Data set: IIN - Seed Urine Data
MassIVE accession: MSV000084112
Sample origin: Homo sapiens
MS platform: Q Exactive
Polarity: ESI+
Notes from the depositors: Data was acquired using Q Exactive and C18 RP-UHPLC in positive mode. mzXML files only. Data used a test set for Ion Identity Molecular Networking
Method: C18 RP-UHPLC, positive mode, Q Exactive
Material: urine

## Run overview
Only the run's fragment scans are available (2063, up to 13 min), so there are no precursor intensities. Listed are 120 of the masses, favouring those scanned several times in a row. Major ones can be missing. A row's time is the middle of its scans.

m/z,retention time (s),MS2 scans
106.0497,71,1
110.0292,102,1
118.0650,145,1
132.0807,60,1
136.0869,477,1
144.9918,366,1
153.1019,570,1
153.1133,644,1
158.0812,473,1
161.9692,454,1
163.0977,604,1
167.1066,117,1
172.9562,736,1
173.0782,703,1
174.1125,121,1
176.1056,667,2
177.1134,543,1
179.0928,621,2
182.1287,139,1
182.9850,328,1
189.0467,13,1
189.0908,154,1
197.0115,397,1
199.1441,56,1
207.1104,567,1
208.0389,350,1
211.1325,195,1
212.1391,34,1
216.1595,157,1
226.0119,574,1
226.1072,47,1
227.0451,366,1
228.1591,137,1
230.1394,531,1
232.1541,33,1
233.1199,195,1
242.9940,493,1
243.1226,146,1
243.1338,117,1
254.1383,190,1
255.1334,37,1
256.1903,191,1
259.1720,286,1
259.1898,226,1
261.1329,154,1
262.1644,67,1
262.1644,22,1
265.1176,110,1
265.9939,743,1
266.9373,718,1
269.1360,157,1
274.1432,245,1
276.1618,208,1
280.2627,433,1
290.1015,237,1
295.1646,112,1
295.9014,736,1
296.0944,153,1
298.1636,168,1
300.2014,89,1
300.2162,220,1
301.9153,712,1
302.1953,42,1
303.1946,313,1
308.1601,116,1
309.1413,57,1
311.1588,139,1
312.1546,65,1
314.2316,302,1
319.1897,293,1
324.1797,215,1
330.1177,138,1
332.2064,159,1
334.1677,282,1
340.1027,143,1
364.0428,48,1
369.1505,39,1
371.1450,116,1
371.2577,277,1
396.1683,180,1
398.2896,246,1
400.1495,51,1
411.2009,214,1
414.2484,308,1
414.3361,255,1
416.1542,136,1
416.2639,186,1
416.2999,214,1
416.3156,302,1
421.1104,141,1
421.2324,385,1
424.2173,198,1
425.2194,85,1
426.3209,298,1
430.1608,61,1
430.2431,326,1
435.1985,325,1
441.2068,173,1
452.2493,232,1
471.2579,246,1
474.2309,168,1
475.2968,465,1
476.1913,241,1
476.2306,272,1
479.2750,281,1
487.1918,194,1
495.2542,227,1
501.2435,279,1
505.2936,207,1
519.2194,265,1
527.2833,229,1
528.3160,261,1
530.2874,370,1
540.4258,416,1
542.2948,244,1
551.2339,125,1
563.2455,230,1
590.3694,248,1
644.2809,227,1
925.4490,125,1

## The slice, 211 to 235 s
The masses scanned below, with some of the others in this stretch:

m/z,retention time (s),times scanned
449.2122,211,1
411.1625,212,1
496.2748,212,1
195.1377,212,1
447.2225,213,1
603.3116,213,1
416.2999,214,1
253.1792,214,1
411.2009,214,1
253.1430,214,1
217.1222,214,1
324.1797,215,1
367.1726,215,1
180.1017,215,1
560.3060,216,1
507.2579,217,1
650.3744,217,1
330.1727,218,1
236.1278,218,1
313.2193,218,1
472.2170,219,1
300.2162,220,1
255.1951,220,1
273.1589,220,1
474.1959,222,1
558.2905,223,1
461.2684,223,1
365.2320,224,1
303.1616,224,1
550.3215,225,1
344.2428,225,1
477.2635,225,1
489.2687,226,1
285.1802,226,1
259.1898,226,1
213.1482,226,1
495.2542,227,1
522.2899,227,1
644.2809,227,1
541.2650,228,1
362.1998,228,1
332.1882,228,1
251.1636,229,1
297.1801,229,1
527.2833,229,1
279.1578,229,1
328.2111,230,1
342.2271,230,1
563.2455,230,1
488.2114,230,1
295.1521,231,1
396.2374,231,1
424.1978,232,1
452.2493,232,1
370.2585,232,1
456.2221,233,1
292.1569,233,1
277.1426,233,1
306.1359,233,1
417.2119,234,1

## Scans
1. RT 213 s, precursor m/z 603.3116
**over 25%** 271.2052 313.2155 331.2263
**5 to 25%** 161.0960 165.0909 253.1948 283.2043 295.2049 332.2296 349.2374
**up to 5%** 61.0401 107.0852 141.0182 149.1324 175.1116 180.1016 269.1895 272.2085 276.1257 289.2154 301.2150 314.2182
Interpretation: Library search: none. Ranked ion formulas (unconfirmed): C28H47N2O12+, score 0.47.

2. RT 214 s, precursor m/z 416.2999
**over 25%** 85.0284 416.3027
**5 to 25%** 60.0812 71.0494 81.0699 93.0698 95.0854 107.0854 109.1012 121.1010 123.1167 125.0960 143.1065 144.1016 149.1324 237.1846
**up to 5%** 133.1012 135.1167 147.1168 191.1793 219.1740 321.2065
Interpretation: CAR 15:1;O2, C22H41NO6, [M+H]+; acylcarnitine by its class-specific fragments. Only the carbons, unsaturation and extra oxygens of the chain are known.
Peak assignments: m/z 60.0812 C3H10N+; m/z 71.0494 C4H7O+; m/z 81.0699 C6H9+; m/z 85.0284 C4H5O2+; m/z 93.0698 C7H9+; m/z 95.0854 C7H11+; m/z 107.0854 C8H11+; m/z 109.1012 C8H13+; m/z 121.1010 C9H13+; m/z 123.1167 C9H15+; m/z 125.0960 C8H13O+; m/z 133.1012 C10H13+; m/z 135.1167 C10H15+; m/z 143.1065 C8H15O2+; m/z 144.1016 C7H14NO2+; m/z 147.1168 C11H15+; m/z 149.1324 C11H17+; m/z 191.1793 C14H23+; m/z 219.1740 C15H23O+; m/z 237.1846 C15H25O2+ (C7H17NO4 lost); m/z 321.2065 C19H29O4+; m/z 416.3027 C22H42NO6+ precursor

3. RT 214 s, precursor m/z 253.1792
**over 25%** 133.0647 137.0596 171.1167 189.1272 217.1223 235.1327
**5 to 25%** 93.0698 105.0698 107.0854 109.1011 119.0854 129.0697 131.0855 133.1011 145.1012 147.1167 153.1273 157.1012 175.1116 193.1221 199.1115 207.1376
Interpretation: C15H25O3+; most likely C15H24O3 as [M+H]+. No structure assigned.
Peak assignments: m/z 93.0698 C7H9+ (C8H16O3 lost); m/z 105.0698 C8H9+ (C7H16O3 lost); m/z 107.0854 C8H11+ (C7H14O3 lost); m/z 109.1011 C8H13+ (C7H12O3 lost); m/z 119.0854 C9H11+ (C6H14O3 lost); m/z 129.0697 C10H9+; m/z 131.0855 C10H11+; m/z 133.0647 C9H9O+; m/z 133.1011 C10H13+ (C5H12O3 lost); m/z 137.0596 C8H9O2+ (C7H16O lost); m/z 147.1167 C11H15+ (C4H10O3 lost); m/z 153.1273 C10H17O+ (C5H8O2 lost); m/z 157.1012 C12H13+; m/z 171.1167 C13H15+; m/z 175.1116 C12H15O+; m/z 189.1272 C13H17O+; m/z 193.1221 C12H17O2+ (C3H8O lost); m/z 207.1376 C13H19O2+ (C2H6O lost)

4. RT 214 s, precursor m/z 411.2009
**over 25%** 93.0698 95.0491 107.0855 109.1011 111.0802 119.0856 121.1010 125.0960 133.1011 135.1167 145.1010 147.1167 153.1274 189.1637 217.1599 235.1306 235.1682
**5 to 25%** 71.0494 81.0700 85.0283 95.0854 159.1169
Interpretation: Best ion formula, uncertain: C21H31O8+.
Peak assignments: m/z 71.0494 C4H7O+; m/z 81.0700 C6H9+; m/z 85.0283 C4H5O2+; m/z 93.0698 C7H9+; m/z 95.0491 C6H7O+; m/z 95.0854 C7H11+; m/z 107.0855 C8H11+; m/z 109.1011 C8H13+; m/z 111.0802 C7H11O+; m/z 119.0856 C9H11+; m/z 121.1010 C9H13+; m/z 125.0960 C8H13O+; m/z 133.1011 C10H13+; m/z 135.1167 C10H15+; m/z 145.1010 C11H13+; m/z 147.1167 C11H15+; m/z 153.1274 C10H17O+; m/z 159.1169 C12H15+; m/z 189.1637 C14H21+; m/z 235.1682 C15H23O2+ (C6H8O6 lost)

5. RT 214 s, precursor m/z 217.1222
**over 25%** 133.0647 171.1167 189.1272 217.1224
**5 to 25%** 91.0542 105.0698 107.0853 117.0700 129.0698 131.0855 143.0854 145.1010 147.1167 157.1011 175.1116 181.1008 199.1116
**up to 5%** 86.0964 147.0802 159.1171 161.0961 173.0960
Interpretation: Ion formula C14H17O2+; adduct and structure open.
Peak assignments: m/z 91.0542 C7H7+ (C7H10O2 lost); m/z 105.0698 C8H9+ (C6H8O2 lost); m/z 107.0853 C8H11+ (C6H6O2 lost); m/z 117.0700 C9H9+ (C5H8O2 lost); m/z 129.0698 C10H9+ (C4H8O2 lost); m/z 131.0855 C10H11+ (C4H6O2 lost); m/z 133.0647 C9H9O+ (C5H8O lost); m/z 143.0854 C11H11+ (C3H6O2 lost); m/z 145.1010 C11H13+ (C3H4O2 lost); m/z 147.0802 C10H11O+ (C4H6O lost); m/z 147.1167 C11H15+ (C3H2O2 lost); m/z 157.1011 C12H13+ (C2H4O2 lost); m/z 159.1171 C12H15+ (C2H2O2 lost); m/z 161.0961 C11H13O+ (C3H4O lost); m/z 171.1167 C13H15+ (CH2O2 lost); m/z 173.0960 C12H13O+ (C2H4O lost); m/z 175.1116 C12H15O+ (C2H2O lost); m/z 181.1008 C14H13+ (2 H2O lost); m/z 189.1272 C13H17O+ (CO lost); m/z 199.1116 C14H15O+ (H2O lost); m/z 217.1224 C14H17O2+ precursor

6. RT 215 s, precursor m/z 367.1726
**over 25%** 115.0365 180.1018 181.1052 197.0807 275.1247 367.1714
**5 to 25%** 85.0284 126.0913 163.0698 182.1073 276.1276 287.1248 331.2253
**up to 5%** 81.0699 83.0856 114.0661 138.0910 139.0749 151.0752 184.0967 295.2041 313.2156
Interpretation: Best ion formula, uncertain: C17H28NaO7+. The call may need more than this one scan.
Peak assignments: m/z 81.0699 C6H9+; m/z 83.0856 C6H11+; m/z 85.0284 C4H5O2+; m/z 115.0365 C3H8NaO3+; m/z 139.0749 C8H11O2+; m/z 151.0752 C9H11O2+; m/z 197.0807 C10H13O4+ (C7H15NaO3 lost); m/z 275.1247 C14H20NaO4+ (C3H8O3 lost); m/z 367.1714 C17H28NaO7+ precursor

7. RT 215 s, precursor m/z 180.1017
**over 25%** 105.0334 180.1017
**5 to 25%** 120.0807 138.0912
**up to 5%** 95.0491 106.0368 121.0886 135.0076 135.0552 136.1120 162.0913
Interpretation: Ion formula C10H14NO2+; adduct and structure open.
Peak assignments: m/z 105.0334 C7H5O+ (C3H9NO lost); m/z 120.0807 C8H10N+ (C2H4O2 lost); m/z 138.0912 C8H12NO+ (C2H2O lost); m/z 180.1017 C10H14NO2+ precursor

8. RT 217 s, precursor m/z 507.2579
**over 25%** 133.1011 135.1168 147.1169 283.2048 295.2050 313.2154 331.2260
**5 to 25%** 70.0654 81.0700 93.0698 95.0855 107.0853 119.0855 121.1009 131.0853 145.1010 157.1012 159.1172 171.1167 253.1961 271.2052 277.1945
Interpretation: Formula only (level 4): ion C27H39O9+; adduct uncertain.
Peak assignments: m/z 81.0700 C6H9+; m/z 93.0698 C7H9+; m/z 95.0855 C7H11+; m/z 107.0853 C8H11+; m/z 119.0855 C9H11+; m/z 121.1009 C9H13+; m/z 131.0853 C10H11+; m/z 133.1011 C10H13+; m/z 135.1168 C10H15+; m/z 145.1010 C11H13+; m/z 147.1169 C11H15+; m/z 157.1012 C12H13+; m/z 159.1172 C12H15+; m/z 171.1167 C13H15+; m/z 271.2052 C19H27O+; m/z 277.1945 C21H25+; m/z 283.2048 C20H27O+; m/z 295.2050 C21H27O+; m/z 313.2154 C21H29O2+ (C6H10O7 lost); m/z 331.2260 C21H31O3+ (C6H8O6 lost)

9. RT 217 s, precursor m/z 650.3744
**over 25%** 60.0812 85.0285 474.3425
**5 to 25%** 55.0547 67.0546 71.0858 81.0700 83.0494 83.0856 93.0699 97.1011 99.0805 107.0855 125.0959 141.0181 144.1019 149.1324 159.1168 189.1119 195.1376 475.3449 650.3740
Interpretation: C31H56NO13+; most likely C31H55NO13 as [M+H]+. No structure assigned.
Peak assignments: m/z 55.0547 C4H7+; m/z 60.0812 C3H10N+; m/z 67.0546 C5H7+; m/z 71.0858 C5H11+; m/z 81.0700 C6H9+; m/z 83.0494 C5H7O+; m/z 83.0856 C6H11+; m/z 85.0285 C4H5O2+; m/z 93.0699 C7H9+; m/z 97.1011 C7H13+; m/z 99.0805 C6H11O+; m/z 107.0855 C8H11+; m/z 125.0959 C8H13O+; m/z 141.0181 C6H5O4+; m/z 144.1019 C7H14NO2+; m/z 149.1324 C11H17+; m/z 159.1168 C12H15+; m/z 189.1119 C9H17O4+; m/z 195.1376 C12H19O2+; m/z 474.3425 C25H48NO7+ (C6H8O6 lost); m/z 650.3740 C31H56NO13+ precursor

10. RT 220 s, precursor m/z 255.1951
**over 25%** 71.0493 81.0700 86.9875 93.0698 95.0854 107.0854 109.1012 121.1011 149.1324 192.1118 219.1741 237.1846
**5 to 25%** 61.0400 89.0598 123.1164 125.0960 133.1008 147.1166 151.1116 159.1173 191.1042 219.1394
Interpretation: Ion formula C15H27O3+; adduct and structure open.
Peak assignments: m/z 71.0493 C4H7O+ (C11H20O2 lost); m/z 81.0700 C6H9+ (C9H18O3 lost); m/z 93.0698 C7H9+ (C8H18O3 lost); m/z 95.0854 C7H11+ (C8H16O3 lost); m/z 107.0854 C8H11+ (C7H16O3 lost); m/z 109.1012 C8H13+ (C7H14O3 lost); m/z 121.1011 C9H13+ (C6H14O3 lost); m/z 123.1164 C9H15+ (C6H12O3 lost); m/z 125.0960 C8H13O+ (C7H14O2 lost); m/z 133.1008 C10H13+; m/z 149.1324 C11H17+ (C4H10O3 lost); m/z 151.1116 C10H15O+ (C5H12O2 lost); m/z 159.1173 C12H15+; m/z 219.1741 C15H23O+ (2 H2O lost); m/z 237.1846 C15H25O2+ (H2O lost)

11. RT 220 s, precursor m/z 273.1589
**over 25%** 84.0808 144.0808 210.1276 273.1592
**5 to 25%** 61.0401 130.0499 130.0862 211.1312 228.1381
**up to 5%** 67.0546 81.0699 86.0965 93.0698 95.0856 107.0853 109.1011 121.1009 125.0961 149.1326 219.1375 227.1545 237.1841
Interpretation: C16H21N2O2+; most likely C16H20N2O2 as [M+H]+. No structure assigned. Class: Carboxylic acids and derivatives.
Peak assignments: m/z 84.0808 C5H10N+ (C11H11NO2 lost); m/z 93.0698 C7H9+ (C9H12N2O2 lost); m/z 109.1011 C8H13+ (C8H8N2O2 lost); m/z 130.0862 C6H12NO2+ (C10H9N lost); m/z 144.0808 C10H10N+ (C6H11NO2 lost); m/z 149.1326 C11H17+ (C5H4N2O2 lost); m/z 210.1276 C15H16N+ (CH5NO2 lost); m/z 219.1375 C14H19O2+ (C2H2N2 lost); m/z 227.1545 C15H19N2+ (CH2O2 lost); m/z 228.1381 C15H18NO+ (CH3NO lost); m/z 273.1592 C16H21N2O2+ precursor

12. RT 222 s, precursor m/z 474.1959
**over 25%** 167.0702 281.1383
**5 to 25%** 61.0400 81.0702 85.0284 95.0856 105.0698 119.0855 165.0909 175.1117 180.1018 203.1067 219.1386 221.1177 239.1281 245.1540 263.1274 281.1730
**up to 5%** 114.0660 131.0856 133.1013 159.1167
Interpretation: Best ion formula, uncertain: C21H32NO11+. The call may need more than this one scan.
Peak assignments: m/z 81.0702 C6H9+; m/z 85.0284 C4H5O2+; m/z 95.0856 C7H11+; m/z 105.0698 C8H9+; m/z 119.0855 C9H11+; m/z 131.0856 C10H11+; m/z 133.1013 C10H13+; m/z 159.1167 C12H15+; m/z 165.0909 C10H13O2+; m/z 167.0702 C9H11O3+; m/z 175.1117 C12H15O+; m/z 180.1018 C10H14NO2+; m/z 203.1067 C13H15O2+; m/z 219.1386 C14H19O2+; m/z 221.1177 C13H17O3+; m/z 239.1281 C13H19O4+; m/z 245.1540 C16H21O2+; m/z 263.1274 C15H19O4+; m/z 281.1383 C15H21O5+ (C6H11NO6 lost)

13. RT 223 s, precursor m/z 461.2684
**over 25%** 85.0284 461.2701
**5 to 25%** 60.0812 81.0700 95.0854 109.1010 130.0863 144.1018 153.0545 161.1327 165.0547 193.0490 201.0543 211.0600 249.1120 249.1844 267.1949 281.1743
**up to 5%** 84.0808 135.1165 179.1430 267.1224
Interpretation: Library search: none. Ranked ion formulas (unconfirmed): C22H41N2O6S+, score 0.16. Small ions: 161.1327 C12H17+, 153.0545 C8H9O3+, 144.1018 C7H14NO2+, 130.0863 C6H12NO2+, 109.1010 C8H13+, 95.0854 C7H11+, 85.0284 C4H5O2+, 81.0700 C6H9+, 60.0812 C3H10N+. Commonly read as 85.0284 (the acylcarnitine marker), though other structures fit.

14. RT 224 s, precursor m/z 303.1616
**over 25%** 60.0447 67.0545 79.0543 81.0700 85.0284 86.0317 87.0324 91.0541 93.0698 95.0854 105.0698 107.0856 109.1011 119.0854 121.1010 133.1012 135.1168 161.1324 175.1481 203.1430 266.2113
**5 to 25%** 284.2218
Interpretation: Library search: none. No confident formula. Small ions: 161.1324 C12H17+, 135.1168 C10H15+, 133.1012 C10H13+, 121.1010 C9H13+, 119.0854 C9H11+, 109.1011 C8H13+, 107.0856 C8H11+, 105.0698 C8H9+, 95.0854 C7H11+, 93.0698 C7H9+, 91.0541 C7H7+, 85.0284 C4H5O2+, 81.0700 C6H9+, 79.0543 C6H7+, 67.0545 C5H7+, 60.0447 C2H6NO+. Commonly read as 91.0541 (benzyl or tropylium), though other structures fit.

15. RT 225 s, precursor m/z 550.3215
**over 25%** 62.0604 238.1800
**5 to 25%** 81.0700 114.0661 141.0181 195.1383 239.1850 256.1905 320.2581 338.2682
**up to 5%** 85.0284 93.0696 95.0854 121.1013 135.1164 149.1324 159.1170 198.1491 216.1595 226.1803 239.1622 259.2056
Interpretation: C26H48NO11+; most likely C26H47NO11 as [M+H]+. No structure assigned.
Peak assignments: m/z 62.0604 C2H8NO+; m/z 81.0700 C6H9+; m/z 141.0181 C6H5O4+; m/z 195.1383 C12H19O2+; m/z 216.1595 C11H22NO3+; m/z 238.1800 C14H24NO2+; m/z 256.1905 C14H26NO3+; m/z 320.2581 C20H34NO2+; m/z 338.2682 C20H36NO3+

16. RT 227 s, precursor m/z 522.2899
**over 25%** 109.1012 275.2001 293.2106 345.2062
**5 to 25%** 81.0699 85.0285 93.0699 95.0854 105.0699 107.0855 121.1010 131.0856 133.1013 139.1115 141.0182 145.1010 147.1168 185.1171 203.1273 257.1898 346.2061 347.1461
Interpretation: C24H44NO11+; most likely C24H40O11 as [M+NH4]+. No structure assigned.
Peak assignments: m/z 81.0699 C6H9+; m/z 85.0285 C4H5O2+; m/z 93.0699 C7H9+; m/z 95.0854 C7H11+; m/z 105.0699 C8H9+; m/z 107.0855 C8H11+; m/z 109.1012 C8H13+; m/z 121.1010 C9H13+; m/z 131.0856 C10H11+; m/z 133.1013 C10H13+; m/z 139.1115 C9H15O+; m/z 141.0182 C6H5O4+; m/z 145.1010 C11H13+; m/z 147.1168 C11H15+; m/z 185.1171 C10H17O3+; m/z 203.1273 C10H19O4+; m/z 257.1898 C18H25O+; m/z 275.2001 C18H27O2+; m/z 293.2106 C18H29O3+; m/z 345.2062 C21H29O4+

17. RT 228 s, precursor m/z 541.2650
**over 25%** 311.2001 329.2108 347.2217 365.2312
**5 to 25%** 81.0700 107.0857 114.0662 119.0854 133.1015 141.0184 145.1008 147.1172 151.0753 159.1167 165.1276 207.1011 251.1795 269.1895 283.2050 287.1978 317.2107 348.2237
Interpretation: Tentatively CC12CCC(OC3OC(C(=O)O)C(O)C(O)C3O)CC1CCC1C2C(=O)CC2(C)C1CCC2(O)C(=O)CO or a related isomer (C27H40O11, [M+H]+). Class: Steroids and steroid derivatives.
Peak assignments: m/z 81.0700 C6H9+; m/z 107.0857 C8H11+; m/z 119.0854 C9H11+; m/z 133.1015 C10H13+; m/z 141.0184 C6H5O4+; m/z 145.1008 C11H13+; m/z 147.1172 C11H15+; m/z 151.0753 C9H11O2+; m/z 159.1167 C12H15+; m/z 165.1276 C11H17O+; m/z 207.1011 C12H15O3+; m/z 251.1795 C19H23+; m/z 269.1895 C19H25O+; m/z 283.2050 C20H27O+; m/z 311.2001 C21H27O2+; m/z 317.2107 C20H29O3+; m/z 329.2108 C21H29O3+; m/z 347.2217 C21H31O4+ (C6H10O7 lost); m/z 365.2312 C21H33O5+ (C6H8O6 lost)
Ranked candidates for C27H40O11 [M+H]+: CC12CCC(OC3OC(C(=O)O)C(O)C(O)C3O)CC1CCC1C2C(=O)CC2(C)C1CCC2(O)C(=O)CO 0.33; CC12CCC(O)CC1CCC1C2C(=O)CC2(C)C1CCC2(O)C(=O)COC1OC(C(=O)O)C(O)C(O)C1O 0.23; other 0.44

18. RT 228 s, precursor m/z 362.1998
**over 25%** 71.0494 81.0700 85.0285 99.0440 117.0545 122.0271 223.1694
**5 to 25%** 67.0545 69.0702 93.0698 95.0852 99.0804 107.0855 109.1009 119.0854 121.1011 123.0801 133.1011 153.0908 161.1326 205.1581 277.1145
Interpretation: C17H32NO5S+; most likely C17H31NO5S as [M+H]+. No structure assigned.
Peak assignments: m/z 67.0545 C5H7+; m/z 69.0702 C5H9+; m/z 71.0494 C4H7O+; m/z 81.0700 C6H9+; m/z 85.0285 C4H5O2+; m/z 93.0698 C7H9+; m/z 95.0852 C7H11+; m/z 99.0440 C5H7O2+; m/z 99.0804 C6H11O+; m/z 107.0855 C8H11+; m/z 109.1009 C8H13+; m/z 117.0545 C5H9O3+; m/z 119.0854 C9H11+; m/z 121.1011 C9H13+; m/z 122.0271 C3H8NO2S+; m/z 123.0801 C8H11O+; m/z 133.1011 C10H13+; m/z 153.0908 C9H13O2+; m/z 161.1326 C12H17+; m/z 205.1581 C14H21O+; m/z 223.1694 C14H23O2+ (C3H9NO3S lost)

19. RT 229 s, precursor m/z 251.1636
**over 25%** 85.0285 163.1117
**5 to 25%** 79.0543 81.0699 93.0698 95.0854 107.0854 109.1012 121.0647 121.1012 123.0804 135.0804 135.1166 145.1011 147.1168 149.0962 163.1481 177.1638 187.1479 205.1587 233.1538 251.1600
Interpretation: Ion formula C15H23O3+; adduct and structure open.
Peak assignments: m/z 79.0543 C6H7+ (C9H16O3 lost); m/z 81.0699 C6H9+ (C9H14O3 lost); m/z 85.0285 C4H5O2+ (C11H18O lost); m/z 93.0698 C7H9+ (C8H14O3 lost); m/z 95.0854 C7H11+ (C8H12O3 lost); m/z 107.0854 C8H11+ (C7H12O3 lost); m/z 109.1012 C8H13+ (C7H10O3 lost); m/z 121.0647 C8H9O+ (C7H14O2 lost); m/z 121.1012 C9H13+ (C6H10O3 lost); m/z 123.0804 C8H11O+ (C7H12O2 lost); m/z 135.0804 C9H11O+ (C6H12O2 lost); m/z 135.1166 C10H15+ (C5H8O3 lost); m/z 145.1011 C11H13+ (C4H10O3 lost); m/z 147.1168 C11H15+ (C4H8O3 lost); m/z 149.0962 C10H13O+ (C5H10O2 lost); m/z 163.1117 C11H15O+ (C4H8O2 lost); m/z 163.1481 C12H19+ (C3H4O3 lost); m/z 177.1638 C13H21+ (C2H2O3 lost); m/z 187.1479 C14H19+ (CH2O2 + H2O lost); m/z 205.1587 C14H21O+ (CH2O2 lost); m/z 233.1538 C15H21O2+ (H2O lost)

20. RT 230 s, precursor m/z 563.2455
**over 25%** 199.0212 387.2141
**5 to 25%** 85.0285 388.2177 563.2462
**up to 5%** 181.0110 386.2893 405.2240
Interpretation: Comes out with scan 17, and together they fit one molecule, C27H40O11, as [M+H]+ there and [M+Na]+ here. The ion is then C27H40NaO11+.
Peak assignments: m/z 85.0285 C4H5O2+; m/z 181.0110 C6H6NaO5+; m/z 199.0212 C6H8NaO6+; m/z 387.2141 C21H32NaO5+ (C6H8O6 lost); m/z 563.2462 C27H40NaO11+ precursor
Ranked candidates for C27H40O11 [M+Na]+: Tetrahydroaldosterone-3-glucuronide, CC12CCC(OC3OC(C(=O)O)C(O)C(O)C3O)CC1CCC1C2C2CC3(C(O)O2)C(C(=O)CO)CCC13 0.17; CC12CCC(O)CC1CCC1C2C(=O)CC2(C)C1CCC2(O)C(=O)COC1OC(C(=O)O)C(O)C(O)C1O 0.12; other 0.71

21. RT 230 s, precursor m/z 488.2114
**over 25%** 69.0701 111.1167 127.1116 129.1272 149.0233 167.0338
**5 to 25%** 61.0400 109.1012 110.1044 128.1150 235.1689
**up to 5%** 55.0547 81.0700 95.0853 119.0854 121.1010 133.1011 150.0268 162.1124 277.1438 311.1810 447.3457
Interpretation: C22H34NO11+; most likely C22H30O11 as [M+NH4]+. No structure assigned.
Peak assignments: m/z 69.0701 C5H9+; m/z 109.1012 C8H13+; m/z 111.1167 C8H15+; m/z 127.1116 C8H15O+; m/z 129.1272 C8H17O+; m/z 149.0233 C8H5O3+; m/z 167.0338 C8H7O4+; m/z 235.1689 C15H23O2+

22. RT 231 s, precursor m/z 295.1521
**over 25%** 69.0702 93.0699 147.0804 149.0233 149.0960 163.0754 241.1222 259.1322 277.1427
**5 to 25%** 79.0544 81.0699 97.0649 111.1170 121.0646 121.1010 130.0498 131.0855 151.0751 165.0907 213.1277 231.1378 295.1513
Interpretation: Ion formula C16H23O5+; adduct and structure open.
Peak assignments: m/z 69.0702 C5H9+; m/z 79.0544 C6H7+; m/z 81.0699 C6H9+; m/z 93.0699 C7H9+; m/z 97.0649 C6H9O+ (C10H14O4 lost); m/z 111.1170 C8H15+ (C8H8O5 lost); m/z 121.0646 C8H9O+ (C8H14O4 lost); m/z 121.1010 C9H13+ (C7H10O5 lost); m/z 131.0855 C10H11+ (C6H12O5 lost); m/z 147.0804 C10H11O+ (C6H12O4 lost); m/z 149.0233 C8H5O3+ (C8H18O2 lost); m/z 149.0960 C10H13O+ (C6H10O4 lost); m/z 151.0751 C9H11O2+ (C7H12O3 lost); m/z 163.0754 C10H11O2+ (C6H12O3 lost); m/z 165.0907 C10H13O2+ (C6H10O3 lost); m/z 213.1277 C15H17O+; m/z 231.1378 C15H19O2+ (CH2O2 + H2O lost); m/z 241.1222 C16H17O2+ (3 H2O lost); m/z 259.1322 C16H19O3+ (2 H2O lost); m/z 277.1427 C16H21O4+ (H2O lost); m/z 295.1513 C16H23O5+ precursor

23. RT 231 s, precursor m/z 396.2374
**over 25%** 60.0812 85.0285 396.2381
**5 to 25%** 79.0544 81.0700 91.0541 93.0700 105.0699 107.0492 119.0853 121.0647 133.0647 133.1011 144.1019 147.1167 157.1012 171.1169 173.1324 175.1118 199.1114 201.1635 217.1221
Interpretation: Level 3: CAR 14:4;O2 | C21H33NO6 | [M+H]+. The places of the oxygens and of any double bond are not determined.
Peak assignments: m/z 60.0812 C3H10N+; m/z 79.0544 C6H7+; m/z 81.0700 C6H9+; m/z 85.0285 C4H5O2+; m/z 91.0541 C7H7+; m/z 93.0700 C7H9+; m/z 105.0699 C8H9+; m/z 107.0492 C7H7O+; m/z 119.0853 C9H11+; m/z 121.0647 C8H9O+; m/z 133.0647 C9H9O+; m/z 133.1011 C10H13+; m/z 144.1019 C7H14NO2+; m/z 147.1167 C11H15+; m/z 157.1012 C12H13+; m/z 171.1169 C13H15+; m/z 173.1324 C13H17+; m/z 175.1118 C12H15O+; m/z 199.1114 C14H15O+; m/z 201.1635 C15H21+ (C6H13NO6 lost); m/z 217.1221 C14H17O2+ (C7H17NO4 lost); m/z 396.2381 C21H34NO6+ precursor

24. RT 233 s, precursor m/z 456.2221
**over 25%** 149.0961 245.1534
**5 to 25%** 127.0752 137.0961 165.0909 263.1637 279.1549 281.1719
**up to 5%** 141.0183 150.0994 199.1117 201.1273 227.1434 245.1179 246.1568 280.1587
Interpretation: C22H34NO9+; most likely C22H30O9 as [M+NH4]+. No structure assigned. Class: Organooxygen compounds.
Peak assignments: m/z 127.0752 C7H11O2+; m/z 137.0961 C9H13O+; m/z 149.0961 C10H13O+; m/z 165.0909 C10H13O2+; m/z 201.1273 C14H17O+; m/z 245.1534 C16H21O2+; m/z 263.1637 C16H23O3+ (C6H11NO6 lost)

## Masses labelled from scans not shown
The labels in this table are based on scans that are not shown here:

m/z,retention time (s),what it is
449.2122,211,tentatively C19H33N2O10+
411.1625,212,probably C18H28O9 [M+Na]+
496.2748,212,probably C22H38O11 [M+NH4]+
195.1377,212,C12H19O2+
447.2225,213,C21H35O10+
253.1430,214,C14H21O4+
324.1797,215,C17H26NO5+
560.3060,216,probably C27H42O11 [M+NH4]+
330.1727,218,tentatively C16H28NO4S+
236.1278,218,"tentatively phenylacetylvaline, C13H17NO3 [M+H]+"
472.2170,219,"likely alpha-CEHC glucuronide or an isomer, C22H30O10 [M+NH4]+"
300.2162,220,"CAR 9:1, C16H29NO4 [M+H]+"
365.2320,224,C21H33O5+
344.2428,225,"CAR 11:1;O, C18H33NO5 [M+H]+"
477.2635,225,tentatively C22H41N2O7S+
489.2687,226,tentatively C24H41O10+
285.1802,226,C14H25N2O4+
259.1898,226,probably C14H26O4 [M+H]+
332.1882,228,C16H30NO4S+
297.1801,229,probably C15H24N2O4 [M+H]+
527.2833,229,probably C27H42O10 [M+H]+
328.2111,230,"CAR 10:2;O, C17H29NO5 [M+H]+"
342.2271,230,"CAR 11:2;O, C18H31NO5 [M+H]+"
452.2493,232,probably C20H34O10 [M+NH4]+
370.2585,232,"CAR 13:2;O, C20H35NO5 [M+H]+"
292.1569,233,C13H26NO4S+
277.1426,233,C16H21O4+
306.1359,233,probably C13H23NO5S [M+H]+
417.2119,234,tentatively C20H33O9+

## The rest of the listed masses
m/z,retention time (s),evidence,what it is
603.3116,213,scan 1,unknown
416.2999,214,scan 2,"CAR 15:1;O2, C22H41NO6 [M+H]+"
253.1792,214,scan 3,probably C15H24O3 [M+H]+
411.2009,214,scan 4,tentatively C21H31O8+
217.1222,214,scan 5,C14H17O2+
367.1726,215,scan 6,tentatively C17H28NaO7+
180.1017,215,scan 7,C10H14NO2+
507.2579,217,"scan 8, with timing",probably [M+H-2H2O]+ of the molecule that gives 560.3060 (C27H42O11)
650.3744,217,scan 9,probably C31H55NO13 [M+H]+
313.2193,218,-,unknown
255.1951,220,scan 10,C15H27O3+
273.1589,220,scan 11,probably C16H20N2O2 [M+H]+
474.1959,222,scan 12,tentatively C21H32NO11+
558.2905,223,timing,probably [M+NH4]+ of the molecule that gives 541.2650 (C27H40O11)
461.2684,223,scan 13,unknown
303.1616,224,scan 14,unknown
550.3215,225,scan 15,probably C26H47NO11 [M+H]+
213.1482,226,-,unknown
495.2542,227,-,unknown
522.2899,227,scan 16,probably C24H40O11 [M+NH4]+
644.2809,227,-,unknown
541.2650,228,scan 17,"tentatively CC12CCC(OC3OC(C(=O)O)C(O)C(O)C3O)CC1CCC1C2C(=O)CC2(C)C1CCC2(O)C(=O)CO or an isomer, C27H40O11 [M+H]+"
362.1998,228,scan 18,probably C17H31NO5S [M+H]+
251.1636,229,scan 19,C15H23O3+
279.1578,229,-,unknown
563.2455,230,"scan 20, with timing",probably [M+Na]+ of the molecule that gives 541.2650 (C27H40O11)
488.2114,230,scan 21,probably C22H30O11 [M+NH4]+
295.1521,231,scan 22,C16H23O5+
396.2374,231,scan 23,"CAR 14:4;O2, C21H33NO6 [M+H]+"
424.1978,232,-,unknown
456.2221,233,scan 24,probably C22H30O9 [M+NH4]+

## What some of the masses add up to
- At 216 s, 2 masses probably come from one molecule, C27H42O11: 560.3060 [M+NH4]+ and 507.2579 [M+H-2H2O]+.
- At 228 s, 3 masses probably come from one molecule, tentatively CC12CCC(OC3OC(C(=O)O)C(O)C(O)C3O)CC1CCC1C2C(=O)CC2(C)C1CCC2(O)C(=O)CO or an isomer (C27H40O11): 541.2650 [M+H]+, 563.2455 [M+Na]+ and 558.2905 [M+NH4]+.